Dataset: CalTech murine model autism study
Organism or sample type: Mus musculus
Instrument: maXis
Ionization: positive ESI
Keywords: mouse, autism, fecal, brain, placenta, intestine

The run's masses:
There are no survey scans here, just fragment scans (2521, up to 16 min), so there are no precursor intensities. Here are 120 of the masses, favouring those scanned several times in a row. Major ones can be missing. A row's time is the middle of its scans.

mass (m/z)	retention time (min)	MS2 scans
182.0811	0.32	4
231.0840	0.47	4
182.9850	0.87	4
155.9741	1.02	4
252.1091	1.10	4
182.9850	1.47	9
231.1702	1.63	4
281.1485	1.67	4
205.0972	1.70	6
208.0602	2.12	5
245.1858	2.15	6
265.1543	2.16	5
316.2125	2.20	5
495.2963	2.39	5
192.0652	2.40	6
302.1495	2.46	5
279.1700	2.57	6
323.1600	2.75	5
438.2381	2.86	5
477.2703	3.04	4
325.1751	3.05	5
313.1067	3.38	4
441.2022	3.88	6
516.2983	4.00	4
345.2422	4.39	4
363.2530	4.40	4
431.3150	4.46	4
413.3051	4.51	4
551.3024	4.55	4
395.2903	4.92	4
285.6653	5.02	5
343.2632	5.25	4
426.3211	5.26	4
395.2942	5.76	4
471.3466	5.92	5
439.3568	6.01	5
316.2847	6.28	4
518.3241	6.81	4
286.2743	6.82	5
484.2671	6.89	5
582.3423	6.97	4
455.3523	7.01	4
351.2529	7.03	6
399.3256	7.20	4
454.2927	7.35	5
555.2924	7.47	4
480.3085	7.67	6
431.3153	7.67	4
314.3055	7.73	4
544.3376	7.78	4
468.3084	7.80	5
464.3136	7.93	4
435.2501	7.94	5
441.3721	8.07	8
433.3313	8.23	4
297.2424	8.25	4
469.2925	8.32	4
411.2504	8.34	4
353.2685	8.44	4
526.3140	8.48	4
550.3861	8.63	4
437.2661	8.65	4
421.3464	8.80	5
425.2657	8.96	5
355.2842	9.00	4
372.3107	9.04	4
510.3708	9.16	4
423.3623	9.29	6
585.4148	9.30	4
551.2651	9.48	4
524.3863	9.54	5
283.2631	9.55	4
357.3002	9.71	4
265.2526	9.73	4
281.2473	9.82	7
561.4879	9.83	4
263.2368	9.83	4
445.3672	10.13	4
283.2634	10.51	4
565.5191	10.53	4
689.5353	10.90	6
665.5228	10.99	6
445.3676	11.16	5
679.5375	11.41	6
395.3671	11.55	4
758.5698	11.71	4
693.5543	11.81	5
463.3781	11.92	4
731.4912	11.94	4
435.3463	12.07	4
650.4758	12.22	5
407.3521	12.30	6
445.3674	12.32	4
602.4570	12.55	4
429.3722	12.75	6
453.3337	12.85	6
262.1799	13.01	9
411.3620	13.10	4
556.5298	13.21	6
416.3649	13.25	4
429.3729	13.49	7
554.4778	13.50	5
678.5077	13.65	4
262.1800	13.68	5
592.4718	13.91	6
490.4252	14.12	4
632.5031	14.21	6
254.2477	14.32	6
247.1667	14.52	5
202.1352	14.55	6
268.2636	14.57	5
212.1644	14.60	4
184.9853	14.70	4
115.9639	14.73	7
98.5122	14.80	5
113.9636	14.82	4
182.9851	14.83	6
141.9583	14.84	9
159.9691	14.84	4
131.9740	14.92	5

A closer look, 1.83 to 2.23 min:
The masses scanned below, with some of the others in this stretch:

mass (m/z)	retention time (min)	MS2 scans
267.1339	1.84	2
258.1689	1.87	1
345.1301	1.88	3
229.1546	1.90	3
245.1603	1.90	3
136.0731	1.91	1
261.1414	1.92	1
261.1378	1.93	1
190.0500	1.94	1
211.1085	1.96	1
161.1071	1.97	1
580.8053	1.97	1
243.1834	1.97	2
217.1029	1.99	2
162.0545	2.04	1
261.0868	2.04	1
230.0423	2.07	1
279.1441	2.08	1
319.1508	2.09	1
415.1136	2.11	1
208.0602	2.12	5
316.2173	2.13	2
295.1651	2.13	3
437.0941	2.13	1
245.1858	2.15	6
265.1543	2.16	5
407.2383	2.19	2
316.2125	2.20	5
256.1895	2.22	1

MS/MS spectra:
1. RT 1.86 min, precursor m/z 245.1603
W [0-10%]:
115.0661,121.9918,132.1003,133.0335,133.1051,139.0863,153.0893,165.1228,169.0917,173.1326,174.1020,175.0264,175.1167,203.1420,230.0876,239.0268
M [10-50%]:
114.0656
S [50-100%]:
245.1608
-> Tentative composition C10H21N4O3+. A better scan would help confirm this. (p = 0.79)

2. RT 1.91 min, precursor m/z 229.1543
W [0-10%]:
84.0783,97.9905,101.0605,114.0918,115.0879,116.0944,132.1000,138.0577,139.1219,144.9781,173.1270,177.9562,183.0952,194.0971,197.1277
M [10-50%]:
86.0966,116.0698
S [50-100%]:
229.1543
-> Fragment formulas: 116.0698 C5H10NO2+, 114.0918 C6H12NO+, 86.0966 C5H12N+. Ion C11H21N2O3+, likely [M+H]+ of C11H20N2O3; structure open. (p = 0.94).
Structure candidates for C11H20N2O3 [M+H]+, most likely first: H-Ile-Pro-OH, CCC(C)C(N)C(=O)N1CCCC1C(=O)O, p=22%; Leucylproline, CC(C)CC(N)C(=O)N1CCCC1C(=O)O, p=7%; something else, p=71%

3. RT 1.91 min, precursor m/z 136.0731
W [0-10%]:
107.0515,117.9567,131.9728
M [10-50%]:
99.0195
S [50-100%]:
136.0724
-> Tentative composition C6H11NNaO+.

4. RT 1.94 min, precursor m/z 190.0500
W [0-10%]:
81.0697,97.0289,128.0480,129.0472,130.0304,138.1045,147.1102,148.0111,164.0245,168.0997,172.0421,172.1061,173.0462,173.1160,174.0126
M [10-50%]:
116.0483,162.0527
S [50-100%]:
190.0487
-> Assigned product ions: 116.0483 C8H6N+, 97.0289 C5H5O2+. Ion C10H8NO3+, likely [M+H]+ of C10H7NO3; structure open.

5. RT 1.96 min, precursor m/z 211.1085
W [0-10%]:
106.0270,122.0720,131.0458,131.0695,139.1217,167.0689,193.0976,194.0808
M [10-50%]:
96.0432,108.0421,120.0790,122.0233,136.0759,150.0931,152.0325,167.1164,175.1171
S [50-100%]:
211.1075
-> Tentative composition C10H15N2O3+. A better scan would help confirm this.

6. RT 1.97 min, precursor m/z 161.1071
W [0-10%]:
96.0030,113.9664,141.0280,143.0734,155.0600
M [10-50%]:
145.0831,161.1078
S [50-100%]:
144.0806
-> Tentatively Tryptamine, NCCc1c[nH]c2ccccc12 or a related isomer (C10H12N2, [M+H]+). (p = 0.52). Class: Indoles and derivatives. A better scan would help confirm this.
Structure candidates for C10H12N2 [M+H]+, most likely first: Tryptamine, NCCc1c[nH]c2ccccc12, p=43%; something else, p=57%

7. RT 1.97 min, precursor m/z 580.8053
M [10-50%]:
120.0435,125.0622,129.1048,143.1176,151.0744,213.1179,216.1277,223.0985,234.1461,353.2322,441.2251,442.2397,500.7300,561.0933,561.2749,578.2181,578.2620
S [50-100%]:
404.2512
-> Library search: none. Formula: undetermined. Low-mass fragments fit 143.1176 C7H15N2O+.

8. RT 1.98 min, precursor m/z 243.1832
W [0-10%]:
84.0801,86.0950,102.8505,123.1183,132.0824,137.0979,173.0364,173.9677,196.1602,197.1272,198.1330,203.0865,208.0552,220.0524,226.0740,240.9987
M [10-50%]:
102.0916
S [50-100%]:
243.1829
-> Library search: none. Formula: undetermined. Low-mass fragments fit 102.0916 C5H12NO+, 84.0801 C5H10N+. Possible markers: 84.0801 (lysine or pipecolate immonium).

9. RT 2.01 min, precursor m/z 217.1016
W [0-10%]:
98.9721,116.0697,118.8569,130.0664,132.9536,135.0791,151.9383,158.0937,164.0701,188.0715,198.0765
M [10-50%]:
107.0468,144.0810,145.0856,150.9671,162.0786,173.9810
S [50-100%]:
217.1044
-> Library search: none. Formula: undetermined.

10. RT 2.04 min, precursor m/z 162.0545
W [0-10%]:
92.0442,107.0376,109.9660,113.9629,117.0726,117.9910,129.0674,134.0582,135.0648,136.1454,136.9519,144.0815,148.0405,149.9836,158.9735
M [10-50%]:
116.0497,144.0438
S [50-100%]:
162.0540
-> Fragments: 144.0438 C9H6NO+, 116.0497 C8H6N+. Ion formula C9H8NO2+; adduct and structure open. May be an in-source fragment.

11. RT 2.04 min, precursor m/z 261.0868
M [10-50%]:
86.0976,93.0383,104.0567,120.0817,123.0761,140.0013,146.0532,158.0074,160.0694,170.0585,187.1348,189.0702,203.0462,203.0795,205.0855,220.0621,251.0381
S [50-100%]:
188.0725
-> Tentative composition C13H13N2O4+. A better scan would help confirm this. Much of the strong signal is not assigned to this ion.

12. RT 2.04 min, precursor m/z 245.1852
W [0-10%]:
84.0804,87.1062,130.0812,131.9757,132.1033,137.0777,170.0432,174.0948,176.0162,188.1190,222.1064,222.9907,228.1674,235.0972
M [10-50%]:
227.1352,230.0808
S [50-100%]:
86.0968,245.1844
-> Fragments: 86.0968 C5H12N+, 84.0804 C5H10N+. Ion C12H25N2O3+, likely [M+H]+ of C12H24N2O3; structure open. (p = 0.70).
Structure candidates for C12H24N2O3 [M+H]+, most likely first: Leucylleucine, CC(C)CC(N)C(=O)NC(CC(C)C)C(=O)O, p=26%; H-Leu-Ile-OH, CCC(C)C(NC(=O)C(N)CC(C)C)C(=O)O, p=4%; something else, p=70%

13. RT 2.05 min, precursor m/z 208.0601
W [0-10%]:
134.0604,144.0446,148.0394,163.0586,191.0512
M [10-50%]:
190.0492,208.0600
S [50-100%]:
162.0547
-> Fragments: 190.0492 C10H8NO3+, 162.0547 C9H8NO2+, 144.0446 C9H6NO+. Ion formula C10H10NO4+; adduct and structure open. (p = 1.00)

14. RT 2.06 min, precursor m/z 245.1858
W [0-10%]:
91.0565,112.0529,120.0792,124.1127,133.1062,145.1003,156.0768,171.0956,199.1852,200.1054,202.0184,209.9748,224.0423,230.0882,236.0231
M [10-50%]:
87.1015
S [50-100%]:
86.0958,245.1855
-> Fragments: 145.1003 C11H13+, 86.0958 C5H12N+. Ion C12H25N2O3+, likely [M+H]+ of C12H24N2O3; structure open. (p = 0.90).
Structure candidates for C12H24N2O3 [M+H]+, most likely first: Leucylleucine, CC(C)CC(N)C(=O)NC(CC(C)C)C(=O)O, p=22%; H-Leu-Ile-OH, CCC(C)C(NC(=O)C(N)CC(C)C)C(=O)O, p=9%; something else, p=69%

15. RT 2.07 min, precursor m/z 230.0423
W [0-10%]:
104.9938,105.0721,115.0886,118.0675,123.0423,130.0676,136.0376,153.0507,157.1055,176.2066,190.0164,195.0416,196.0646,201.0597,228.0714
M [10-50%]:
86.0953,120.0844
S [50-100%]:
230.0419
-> Tentative composition C10H9NNaO4+. This ion alone may not settle the call.

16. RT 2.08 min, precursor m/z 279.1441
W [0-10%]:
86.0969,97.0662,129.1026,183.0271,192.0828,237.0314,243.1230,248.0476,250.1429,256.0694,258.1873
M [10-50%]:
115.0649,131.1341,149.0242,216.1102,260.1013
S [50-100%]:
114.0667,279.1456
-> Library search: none. Formula: undetermined. Low-mass fragments fit 129.1026 C6H13N2O+, 86.0969 C5H12N+.

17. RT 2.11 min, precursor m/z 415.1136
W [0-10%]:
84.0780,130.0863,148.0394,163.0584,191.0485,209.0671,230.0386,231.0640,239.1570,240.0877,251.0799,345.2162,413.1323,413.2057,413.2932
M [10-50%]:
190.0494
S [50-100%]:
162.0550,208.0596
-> Assigned product ions: 208.0596 C10H10NO4+, 190.0494 C10H8NO3+, 162.0550 C9H8NO2+. Ion formula C20H19N2O8+; adduct and structure open. (p = 0.98)

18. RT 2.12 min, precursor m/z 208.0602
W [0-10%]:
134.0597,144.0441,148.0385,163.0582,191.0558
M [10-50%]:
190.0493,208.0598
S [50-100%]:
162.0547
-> Peaks explained: 190.0493 C10H8NO3+, 162.0547 C9H8NO2+. Ion formula C10H10NO4+; adduct and structure open. (p = 1.00)

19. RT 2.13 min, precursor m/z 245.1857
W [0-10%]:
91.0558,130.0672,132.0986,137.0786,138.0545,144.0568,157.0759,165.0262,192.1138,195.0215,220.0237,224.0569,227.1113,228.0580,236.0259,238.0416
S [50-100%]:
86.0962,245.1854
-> Ion C12H25N2O3+, likely [M+H]+ of C12H24N2O3; structure open. (p = 0.91).
Structure candidates for C12H24N2O3 [M+H]+, most likely first: Leucylleucine, CC(C)CC(N)C(=O)NC(CC(C)C)C(=O)O, p=11%; H-Leu-Ile-OH, CCC(C)C(NC(=O)C(N)CC(C)C)C(=O)O, p=6%; H-Ile-Leu-OH, CCC(C)C(N)C(=O)NC(CC(C)C)C(=O)O, p=5%; something else, p=78%

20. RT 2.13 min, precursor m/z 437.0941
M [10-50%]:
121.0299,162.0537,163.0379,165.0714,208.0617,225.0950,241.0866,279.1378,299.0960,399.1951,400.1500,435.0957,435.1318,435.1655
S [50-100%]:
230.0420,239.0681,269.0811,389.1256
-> Tentative composition C20H18N2NaO8+. This ion alone may not settle the call.

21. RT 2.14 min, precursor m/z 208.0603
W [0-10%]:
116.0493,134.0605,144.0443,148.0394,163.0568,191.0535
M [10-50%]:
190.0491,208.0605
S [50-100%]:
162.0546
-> Peaks explained: 190.0491 C10H8NO3+, 162.0546 C9H8NO2+. Ion formula C10H10NO4+; adduct and structure open. (p = 1.00)

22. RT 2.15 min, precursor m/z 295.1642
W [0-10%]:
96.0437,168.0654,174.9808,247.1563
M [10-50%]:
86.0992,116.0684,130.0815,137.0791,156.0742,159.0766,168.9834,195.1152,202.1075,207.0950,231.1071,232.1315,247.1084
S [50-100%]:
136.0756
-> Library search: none. Formula: undetermined. Low-mass fragments fit 168.0654 C8H10NO3+, 159.0766 C6H11N2O3+, 136.0756 C8H10NO+. Possible markers: 136.0756 (tyrosine immonium).

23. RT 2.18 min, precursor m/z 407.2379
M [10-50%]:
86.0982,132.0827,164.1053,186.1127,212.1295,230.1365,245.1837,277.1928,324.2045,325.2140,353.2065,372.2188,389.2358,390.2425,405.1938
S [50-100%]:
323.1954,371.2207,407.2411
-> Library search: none. Formula: undetermined. Neutral losses: 3 H2O to 353.2065, C6H10O5 to 245.1837.

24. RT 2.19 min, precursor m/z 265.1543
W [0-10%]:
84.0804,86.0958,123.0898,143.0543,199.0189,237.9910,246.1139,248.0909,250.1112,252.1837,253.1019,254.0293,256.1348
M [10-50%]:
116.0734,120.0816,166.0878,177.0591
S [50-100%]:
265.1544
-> Ion formula C14H21N2O3+; adduct and structure open. A better scan would help confirm this.

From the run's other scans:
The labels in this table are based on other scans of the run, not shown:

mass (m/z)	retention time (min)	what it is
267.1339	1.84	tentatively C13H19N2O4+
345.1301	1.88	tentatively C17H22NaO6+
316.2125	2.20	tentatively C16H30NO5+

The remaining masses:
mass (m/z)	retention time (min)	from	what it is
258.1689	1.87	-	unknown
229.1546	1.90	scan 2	probably C11H20N2O3 [M+H]+
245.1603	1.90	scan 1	tentatively C10H21N4O3+
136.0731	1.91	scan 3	tentatively C6H11NNaO+
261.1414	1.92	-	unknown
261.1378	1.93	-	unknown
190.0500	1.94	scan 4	probably C10H7NO3 [M+H]+
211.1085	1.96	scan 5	tentatively C10H15N2O3+
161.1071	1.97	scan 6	tentatively Tryptamine or an isomer, C10H12N2 [M+H]+
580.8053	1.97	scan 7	unknown
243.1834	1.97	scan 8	unknown
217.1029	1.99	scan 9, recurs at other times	unknown (perhaps background, or a peak's tail)
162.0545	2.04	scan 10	probably C9H8NO2+
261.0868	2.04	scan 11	tentatively C13H13N2O4+ (the spectrum may be mixed)
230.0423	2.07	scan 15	tentatively C10H9NNaO4+
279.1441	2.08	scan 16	unknown
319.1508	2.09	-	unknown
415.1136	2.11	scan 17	C20H19N2O8+
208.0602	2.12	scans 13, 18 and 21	C10H10NO4+
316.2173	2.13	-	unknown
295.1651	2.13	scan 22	unknown
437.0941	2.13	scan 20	tentatively C20H18N2NaO8+
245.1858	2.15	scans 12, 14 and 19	probably C12H24N2O3 [M+H]+
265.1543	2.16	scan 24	probably C14H21N2O3+
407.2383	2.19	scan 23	unknown
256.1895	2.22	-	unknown